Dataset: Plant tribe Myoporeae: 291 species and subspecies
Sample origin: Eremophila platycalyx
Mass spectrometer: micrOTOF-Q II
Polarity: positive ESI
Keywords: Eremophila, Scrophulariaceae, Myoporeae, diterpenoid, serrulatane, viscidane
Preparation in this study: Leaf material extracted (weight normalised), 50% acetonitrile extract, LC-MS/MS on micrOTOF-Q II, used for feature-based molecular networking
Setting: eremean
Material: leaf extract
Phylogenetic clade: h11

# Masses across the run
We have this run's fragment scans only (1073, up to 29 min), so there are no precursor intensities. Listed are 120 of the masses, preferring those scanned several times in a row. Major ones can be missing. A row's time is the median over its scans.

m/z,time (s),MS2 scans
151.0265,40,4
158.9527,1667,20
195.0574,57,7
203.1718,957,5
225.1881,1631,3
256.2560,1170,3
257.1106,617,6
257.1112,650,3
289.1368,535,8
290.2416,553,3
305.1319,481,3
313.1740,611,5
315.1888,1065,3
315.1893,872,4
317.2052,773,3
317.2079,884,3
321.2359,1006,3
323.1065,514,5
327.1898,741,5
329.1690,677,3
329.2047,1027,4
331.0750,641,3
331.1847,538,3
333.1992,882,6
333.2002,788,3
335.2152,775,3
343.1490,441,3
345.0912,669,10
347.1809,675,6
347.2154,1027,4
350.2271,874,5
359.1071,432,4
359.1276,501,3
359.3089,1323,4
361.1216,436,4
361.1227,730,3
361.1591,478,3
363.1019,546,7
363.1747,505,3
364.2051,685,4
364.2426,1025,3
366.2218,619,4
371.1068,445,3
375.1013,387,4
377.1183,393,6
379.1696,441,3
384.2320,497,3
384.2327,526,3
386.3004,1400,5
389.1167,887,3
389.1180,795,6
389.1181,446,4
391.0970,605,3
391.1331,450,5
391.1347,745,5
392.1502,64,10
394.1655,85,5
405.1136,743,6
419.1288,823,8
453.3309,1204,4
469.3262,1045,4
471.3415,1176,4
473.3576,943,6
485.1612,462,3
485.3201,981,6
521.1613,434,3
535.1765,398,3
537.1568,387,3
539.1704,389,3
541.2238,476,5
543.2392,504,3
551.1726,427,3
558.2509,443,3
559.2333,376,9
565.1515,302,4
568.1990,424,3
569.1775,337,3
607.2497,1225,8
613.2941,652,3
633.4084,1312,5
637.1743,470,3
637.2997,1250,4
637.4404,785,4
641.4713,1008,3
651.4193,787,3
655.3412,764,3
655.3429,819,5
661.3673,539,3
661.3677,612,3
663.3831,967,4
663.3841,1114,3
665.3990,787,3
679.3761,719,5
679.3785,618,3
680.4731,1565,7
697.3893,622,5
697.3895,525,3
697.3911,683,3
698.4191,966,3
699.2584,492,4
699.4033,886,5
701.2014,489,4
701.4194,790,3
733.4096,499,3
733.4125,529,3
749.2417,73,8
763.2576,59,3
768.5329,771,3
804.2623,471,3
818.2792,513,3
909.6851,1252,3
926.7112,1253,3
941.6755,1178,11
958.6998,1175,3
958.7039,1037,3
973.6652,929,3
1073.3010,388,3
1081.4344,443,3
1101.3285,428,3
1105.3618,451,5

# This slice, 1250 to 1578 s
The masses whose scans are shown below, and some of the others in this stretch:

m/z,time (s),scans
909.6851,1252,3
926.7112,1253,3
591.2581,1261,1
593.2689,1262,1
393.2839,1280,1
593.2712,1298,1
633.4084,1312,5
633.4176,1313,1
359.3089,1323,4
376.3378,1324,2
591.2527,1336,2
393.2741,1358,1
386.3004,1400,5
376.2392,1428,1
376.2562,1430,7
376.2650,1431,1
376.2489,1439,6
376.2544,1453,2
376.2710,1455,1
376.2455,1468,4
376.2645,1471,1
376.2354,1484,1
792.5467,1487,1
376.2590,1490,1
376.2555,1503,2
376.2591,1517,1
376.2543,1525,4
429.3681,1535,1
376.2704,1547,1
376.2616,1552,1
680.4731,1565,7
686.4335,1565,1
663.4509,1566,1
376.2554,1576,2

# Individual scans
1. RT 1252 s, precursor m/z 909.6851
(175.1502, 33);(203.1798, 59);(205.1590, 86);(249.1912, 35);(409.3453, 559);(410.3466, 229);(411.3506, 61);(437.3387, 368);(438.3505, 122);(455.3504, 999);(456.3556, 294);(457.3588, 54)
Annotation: Tentative composition C60H93O6+. This scan alone may not settle the call. (p = 0.77).
Peak formulas, by exact mass: 203.1798: C15H23+ | 205.1590: C14H21O+ | 409.3453: C29H45O+ | 437.3387: C30H45O2+ | 455.3504: C30H47O3+

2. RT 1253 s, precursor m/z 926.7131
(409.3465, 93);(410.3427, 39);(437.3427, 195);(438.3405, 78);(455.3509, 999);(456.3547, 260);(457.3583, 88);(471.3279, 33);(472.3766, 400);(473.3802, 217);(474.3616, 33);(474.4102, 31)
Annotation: Tentative composition C60H96NO6+. Another ion of the same compound would help confirm this. (p = 0.53).
Peak formulas, by exact mass: 409.3465: C29H45O+ | 437.3427: C30H45O2+ | 438.3405: C29H44NO2+ | 455.3509: C30H47O3+ | 472.3766: C30H50NO3+

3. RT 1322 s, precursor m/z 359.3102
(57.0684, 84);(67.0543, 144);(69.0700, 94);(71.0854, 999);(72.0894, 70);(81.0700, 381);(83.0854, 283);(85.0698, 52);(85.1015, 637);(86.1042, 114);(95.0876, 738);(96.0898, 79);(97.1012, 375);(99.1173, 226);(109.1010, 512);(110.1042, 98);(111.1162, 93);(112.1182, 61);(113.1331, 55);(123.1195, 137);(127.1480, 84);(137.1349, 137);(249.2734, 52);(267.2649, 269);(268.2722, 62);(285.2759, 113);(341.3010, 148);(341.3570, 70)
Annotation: Probably MG 18:0, C21H42O4, as [M+H]+. (p = 0.71).
Peak formulas, by exact mass: 57.0684: C4H9+ | 67.0543: C5H7+ | 69.0700: C5H9+ | 71.0854: C5H11+ | 81.0700: C6H9+ | 83.0854: C6H11+ | 85.1015: C6H13+ | 97.1012: C7H13+ | 99.1173: C7H15+ | 109.1010: C8H13+ | 111.1162: C8H15+ | 113.1331: C8H17+ | 127.1480: C9H19+ | 267.2649: C18H35O+ (loss of C3H8O3) | 285.2759: C18H37O2+ (loss of C3H6O2) | 341.3010: C21H41O3+ (loss of H2O)

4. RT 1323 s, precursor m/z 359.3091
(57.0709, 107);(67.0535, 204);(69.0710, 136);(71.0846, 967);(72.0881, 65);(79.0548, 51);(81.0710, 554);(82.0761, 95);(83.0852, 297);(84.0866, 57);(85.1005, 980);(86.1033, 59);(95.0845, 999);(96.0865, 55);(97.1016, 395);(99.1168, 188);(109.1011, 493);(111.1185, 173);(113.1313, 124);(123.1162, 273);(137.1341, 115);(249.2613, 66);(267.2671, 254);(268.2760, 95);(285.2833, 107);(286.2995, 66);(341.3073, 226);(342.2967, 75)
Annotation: Probably MG 18:0, C21H42O4, as [M+H]+. (p = 0.72).
Peak formulas, by exact mass: 57.0709: C4H9+ | 67.0535: C5H7+ | 69.0710: C5H9+ | 71.0846: C5H11+ | 79.0548: C6H7+ | 81.0710: C6H9+ | 83.0852: C6H11+ | 85.1005: C6H13+ | 95.0845: C7H11+ | 97.1016: C7H13+ | 99.1168: C7H15+ | 109.1011: C8H13+ | 111.1185: C8H15+ | 113.1313: C8H17+ | 123.1162: C9H15+ | 137.1341: C10H17+ | 267.2671: C18H35O+ (loss of C3H8O3) | 341.3073: C21H41O3+ (loss of H2O)

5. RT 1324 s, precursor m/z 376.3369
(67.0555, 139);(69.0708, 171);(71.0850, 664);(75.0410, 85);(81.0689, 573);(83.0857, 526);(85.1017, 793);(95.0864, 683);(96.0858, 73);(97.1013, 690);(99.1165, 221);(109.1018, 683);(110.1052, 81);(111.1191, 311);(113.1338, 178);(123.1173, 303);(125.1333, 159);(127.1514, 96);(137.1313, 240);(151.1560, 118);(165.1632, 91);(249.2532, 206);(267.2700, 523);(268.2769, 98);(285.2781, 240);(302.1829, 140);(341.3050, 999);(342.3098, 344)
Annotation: Appears at about the same time as scan 3, and the two masses fit one molecule, C21H42O4, as [M+H]+ there and [M+NH4]+ here. A weak lead: MG 18:0, C21H42O4, [M+NH4]+. (p = 0.50).
Peak formulas, by exact mass: 67.0555: C5H7+ | 69.0708: C5H9+ | 71.0850: C5H11+ | 81.0689: C6H9+ | 83.0857: C6H11+ | 85.1017: C6H13+ | 95.0864: C7H11+ | 97.1013: C7H13+ | 99.1165: C7H15+ | 109.1018: C8H13+ | 113.1338: C8H17+ | 123.1173: C9H15+ | 125.1333: C9H17+ | 137.1313: C10H17+ | 165.1632: C12H21+ | 267.2700: C18H35O+ | 285.2781: C18H37O2+ (loss of C3H9NO2) | 341.3050: C21H41O3+ (loss of H2O + NH3)

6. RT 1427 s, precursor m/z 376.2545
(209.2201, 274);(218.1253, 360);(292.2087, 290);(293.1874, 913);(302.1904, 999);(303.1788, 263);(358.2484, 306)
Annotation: Likely formula C21H33N3O3 ([M+H]+, ion C21H34N3O3+). This scan alone may not settle the call. (p = 0.74).
Peak formulas, by exact mass: 358.2484: C21H32N3O2+ (loss of H2O)
Candidates for C21H33N3O3 [M+H]+, with the chance of each: CC(C)(C)C(=O)Nc1cc(NC(=O)C(C)(C)C)cc(NC(=O)C(C)(C)C)c1, p=0.47 | N-[3,5-bis(2-methylbutanoylamino)phenyl]-2-methylbutanamide, CCC(C)C(=O)Nc1cc(NC(=O)C(C)CC)cc(NC(=O)C(C)CC)c1, p=0.03 | none of these, p=0.50

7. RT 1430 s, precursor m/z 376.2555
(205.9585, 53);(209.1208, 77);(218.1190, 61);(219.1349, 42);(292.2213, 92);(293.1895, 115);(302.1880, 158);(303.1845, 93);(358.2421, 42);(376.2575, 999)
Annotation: Tentative composition C21H34N3O3+. This scan alone may not settle the call.

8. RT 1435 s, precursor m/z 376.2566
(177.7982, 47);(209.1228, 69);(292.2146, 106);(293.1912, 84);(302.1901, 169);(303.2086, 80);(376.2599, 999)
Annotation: Tentative composition C21H34N3O3+. This scan alone may not settle the call. (p = 0.72).
Peak formulas, by exact mass: 303.2086: C18H27N2O2+ (loss of C3H7NO) | 376.2599: precursor
Candidates for C21H33N3O3 [M+H]+, with the chance of each: CC(C)(C)C(=O)Nc1cc(NC(=O)C(C)(C)C)cc(NC(=O)C(C)(C)C)c1, p=0.35 | N-[3,5-bis(2-methylbutanoylamino)phenyl]-2-methylbutanamide, CCC(C)C(=O)Nc1cc(NC(=O)C(C)CC)cc(NC(=O)C(C)CC)c1, p=0.06 | none of these, p=0.59

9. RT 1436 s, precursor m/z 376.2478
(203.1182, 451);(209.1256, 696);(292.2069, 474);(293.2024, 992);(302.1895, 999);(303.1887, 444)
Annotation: Tentative composition C22H34NO4+. This scan alone may not settle the call.

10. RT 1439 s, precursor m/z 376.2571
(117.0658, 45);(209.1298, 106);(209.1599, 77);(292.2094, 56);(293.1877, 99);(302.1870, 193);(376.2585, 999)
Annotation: [M+H]+ of C21H33N3O3; best candidate, uncertain: CC(C)(C)C(=O)Nc1cc(NC(=O)C(C)(C)C)cc(NC(=O)C(C)(C)C)c1. This scan alone may not settle the call. (p = 0.56).
Peak formulas, by exact mass: 117.0658: C4H9N2O2+ | 209.1298: C11H17N2O2+ | 302.1870: C17H24N3O2+ (loss of C4H10O) | 376.2585: precursor
Candidates for C21H33N3O3 [M+H]+, with the chance of each: CC(C)(C)C(=O)Nc1cc(NC(=O)C(C)(C)C)cc(NC(=O)C(C)(C)C)c1, p=0.56 | N-[3,5-bis(2-methylbutanoylamino)phenyl]-2-methylbutanamide, CCC(C)C(=O)Nc1cc(NC(=O)C(C)CC)cc(NC(=O)C(C)CC)c1, p=0.04 | none of these, p=0.40

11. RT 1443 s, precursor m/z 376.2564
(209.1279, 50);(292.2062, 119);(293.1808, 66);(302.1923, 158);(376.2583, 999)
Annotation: Tentative composition C21H34N3O3+. This scan alone may not settle the call.

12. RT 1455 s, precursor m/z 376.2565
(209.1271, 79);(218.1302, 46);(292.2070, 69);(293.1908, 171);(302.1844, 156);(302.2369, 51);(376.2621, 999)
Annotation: Ion formula C21H34N3O3+; adduct and structure open. (p = 0.93).
Peak formulas, by exact mass: 209.1271: C11H17N2O2+ | 302.1844: C17H24N3O2+ (loss of C4H10O) | 376.2621: precursor

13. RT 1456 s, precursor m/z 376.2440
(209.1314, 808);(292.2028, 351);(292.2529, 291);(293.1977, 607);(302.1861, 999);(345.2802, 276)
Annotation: Tentative composition C22H34NO4+. This scan alone may not settle the call. (p = 0.62).
Candidates for C22H33NO4 [M+H]+, with the chance of each: Neotuberostemonine, CCC1C2CCCCN3C(C4CC(C)C(=O)O4)CC(C4C(C)C(=O)OC14)C23, p=0.11 | none of these, p=0.89

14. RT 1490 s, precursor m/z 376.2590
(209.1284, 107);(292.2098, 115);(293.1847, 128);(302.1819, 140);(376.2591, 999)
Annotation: Tentative composition C21H34N3O3+. This scan alone may not settle the call.

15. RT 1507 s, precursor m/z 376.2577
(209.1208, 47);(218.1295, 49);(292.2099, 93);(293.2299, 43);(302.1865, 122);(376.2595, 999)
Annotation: Tentative composition C21H34N3O3+. This scan alone may not settle the call.

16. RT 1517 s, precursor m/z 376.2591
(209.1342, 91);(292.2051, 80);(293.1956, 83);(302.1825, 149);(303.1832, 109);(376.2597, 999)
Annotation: [M+H]+ of C21H33N3O3; best candidate, uncertain: CC(C)(C)C(=O)Nc1cc(NC(=O)C(C)(C)C)cc(NC(=O)C(C)(C)C)c1. (p = 0.69).
Peak formulas, by exact mass: 302.1825: C17H24N3O2+ (loss of C4H10O) | 376.2597: precursor
Candidates for C21H33N3O3 [M+H]+, with the chance of each: CC(C)(C)C(=O)Nc1cc(NC(=O)C(C)(C)C)cc(NC(=O)C(C)(C)C)c1, p=0.69 | none of these, p=0.31

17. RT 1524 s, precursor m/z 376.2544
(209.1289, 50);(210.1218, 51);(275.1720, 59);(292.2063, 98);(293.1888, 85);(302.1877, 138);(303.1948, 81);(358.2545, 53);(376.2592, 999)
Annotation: Tentative composition C21H34N3O3+. (p = 0.63).
Peak formulas, by exact mass: 209.1289: C11H17N2O2+ | 210.1218: C10H16N3O2+ | 275.1720: C16H23N2O2+ | 302.1877: C17H24N3O2+ (loss of C4H10O) | 303.1948: C19H27O3+ (loss of C2H7N3) | 376.2592: precursor
Candidates for C21H33N3O3 [M+H]+, with the chance of each: CC(C)(C)C(=O)Nc1cc(NC(=O)C(C)(C)C)cc(NC(=O)C(C)(C)C)c1, p=0.43 | CC(C)CC(=O)Nc1cc(NC(=O)C(C)(C)C)cc(NC(=O)C(C)(C)C)c1, p=0.04 | none of these, p=0.53

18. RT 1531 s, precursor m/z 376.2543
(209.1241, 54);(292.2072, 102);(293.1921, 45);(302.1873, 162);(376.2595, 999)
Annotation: Tentative composition C21H34N3O3+. This scan alone may not settle the call.

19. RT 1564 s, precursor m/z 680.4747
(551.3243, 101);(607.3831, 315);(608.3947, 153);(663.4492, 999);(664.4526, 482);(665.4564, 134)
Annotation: Tentative composition C42H67NO4P+. Another ion of the same compound would help confirm this. (p = 0.61).
Peak formulas, by exact mass: 551.3243: C34H48O4P+ | 663.4492: C42H64O4P+ (loss of NH3)

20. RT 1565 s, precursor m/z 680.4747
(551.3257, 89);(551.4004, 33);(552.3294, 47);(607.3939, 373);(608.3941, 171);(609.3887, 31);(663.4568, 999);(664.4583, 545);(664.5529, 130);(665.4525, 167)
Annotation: Tentative composition C42H67NO4P+. Another ion of the same compound would help confirm this. (p = 0.68).
Peak formulas, by exact mass: 551.3257: C34H48O4P+ | 552.3294: C33H47NO4P+ | 607.3939: C38H56O4P+ (loss of C4H11N) | 663.4568: C42H64O4P+ (loss of NH3)

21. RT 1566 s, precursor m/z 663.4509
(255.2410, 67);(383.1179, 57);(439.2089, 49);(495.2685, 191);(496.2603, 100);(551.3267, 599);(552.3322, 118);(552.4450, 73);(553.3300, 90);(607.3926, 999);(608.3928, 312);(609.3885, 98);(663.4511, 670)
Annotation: [M+H]+ of C42H63O4P, probably Tris(2,4-di-tert-butylphenyl)phosphate, CC(C)(C)c1ccc(OP(=O)(Oc2ccc(C(C)(C)C)cc2C(C)(C)C)Oc2ccc(C(C)(C)C)cc2C(C)(C)C)c(C(C)(C)C)c1. (p = 0.88).
Peak formulas, by exact mass: 495.2685: C30H40O4P+ | 551.3267: C34H48O4P+ | 607.3926: C38H56O4P+ (loss of C4H8) | 663.4511: precursor
Candidates for C42H63O4P [M+H]+, with the chance of each: Tris(2,4-di-tert-butylphenyl)phosphate, CC(C)(C)c1ccc(OP(=O)(Oc2ccc(C(C)(C)C)cc2C(C)(C)C)Oc2ccc(C(C)(C)C)cc2C(C)(C)C)c(C(C)(C)C)c1, p=0.88 | none of these, p=0.12

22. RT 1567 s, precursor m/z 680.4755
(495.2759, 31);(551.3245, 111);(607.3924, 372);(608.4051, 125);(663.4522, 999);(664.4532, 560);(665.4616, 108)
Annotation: Comes out with scan 21, and together they fit one molecule, C42H63O4P, as [M+H]+ there and [M+NH4]+ here. So this ion is probably C42H67NO4P+.
Peak formulas, by exact mass: 551.3245: C34H48O4P+ | 607.3924: C38H56O4P+ (loss of C4H11N) | 663.4522: C42H64O4P+ (loss of NH3) | 664.4532: C41H63NO4P+ (loss of CH4)

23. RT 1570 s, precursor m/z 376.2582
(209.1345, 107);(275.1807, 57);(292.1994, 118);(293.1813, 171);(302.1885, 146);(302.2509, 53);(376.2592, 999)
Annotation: Tentative composition C21H34N3O3+. Another ion of the same compound would help confirm this.

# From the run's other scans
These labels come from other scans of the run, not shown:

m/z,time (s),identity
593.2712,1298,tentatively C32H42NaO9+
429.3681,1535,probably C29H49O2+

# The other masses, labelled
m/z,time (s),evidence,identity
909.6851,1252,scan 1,tentatively C60H93O6+
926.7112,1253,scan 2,tentatively C60H96NO6+
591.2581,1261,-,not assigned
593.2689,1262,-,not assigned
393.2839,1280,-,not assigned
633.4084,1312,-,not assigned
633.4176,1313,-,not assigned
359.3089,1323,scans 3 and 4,"likely MG 18:0, C21H42O4 [M+H]+"
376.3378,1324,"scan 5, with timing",probably [M+NH4]+ of the molecule that gives 359.3089 (likely MG 18:0)
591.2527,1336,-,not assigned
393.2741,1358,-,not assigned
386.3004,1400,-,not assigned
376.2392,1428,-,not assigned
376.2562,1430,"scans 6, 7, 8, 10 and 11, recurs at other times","tentatively CC(C)(C)C(=O)Nc1cc(NC(=O)C(C)(C)C)cc(NC(=O)C(C)(C)C)c1, C21H33N3O3 [M+H]+, usually a lab contaminant (perhaps background, or a peak's tail)"
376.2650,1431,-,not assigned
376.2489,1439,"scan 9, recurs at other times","tentatively C22H34NO4+ (perhaps background, or a peak's tail)"
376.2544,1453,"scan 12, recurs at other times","C21H34N3O3+ (perhaps background, or a peak's tail)"
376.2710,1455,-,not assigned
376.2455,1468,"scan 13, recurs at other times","tentatively C22H34NO4+ (perhaps background, or a peak's tail)"
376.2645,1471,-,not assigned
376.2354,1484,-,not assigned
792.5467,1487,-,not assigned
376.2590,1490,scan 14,tentatively C21H34N3O3+
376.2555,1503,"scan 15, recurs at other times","tentatively C21H34N3O3+ (perhaps background, or a peak's tail)"
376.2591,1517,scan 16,"tentatively CC(C)(C)C(=O)Nc1cc(NC(=O)C(C)(C)C)cc(NC(=O)C(C)(C)C)c1, C21H33N3O3 [M+H]+, usually a lab contaminant"
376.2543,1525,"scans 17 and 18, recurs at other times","tentatively C21H34N3O3+ (perhaps background, or a peak's tail)"
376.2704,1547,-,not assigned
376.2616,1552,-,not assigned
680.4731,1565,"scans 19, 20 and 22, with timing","probably [M+NH4]+ of the molecule that gives 663.4509 (likely Tris(2,4-di-tert-butylphenyl)phosphate), usually a lab contaminant"
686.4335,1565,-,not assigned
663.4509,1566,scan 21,"likely Tris(2,4-di-tert-butylphenyl)phosphate, C42H63O4P [M+H]+, usually a lab contaminant"
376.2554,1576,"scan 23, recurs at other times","tentatively C21H34N3O3+ (perhaps background, or a peak's tail)"

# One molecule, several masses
- At 1323 s, 2 masses probably come from one molecule, likely MG 18:0 (C21H42O4): 359.3089 [M+H]+ and 376.3378 [M+NH4]+.
- At 1566 s, 2 masses probably come from one molecule, likely Tris(2,4-di-tert-butylphenyl)phosphate (C42H63O4P), usually a lab contaminant: 663.4509 [M+H]+ and 680.4731 [M+NH4]+.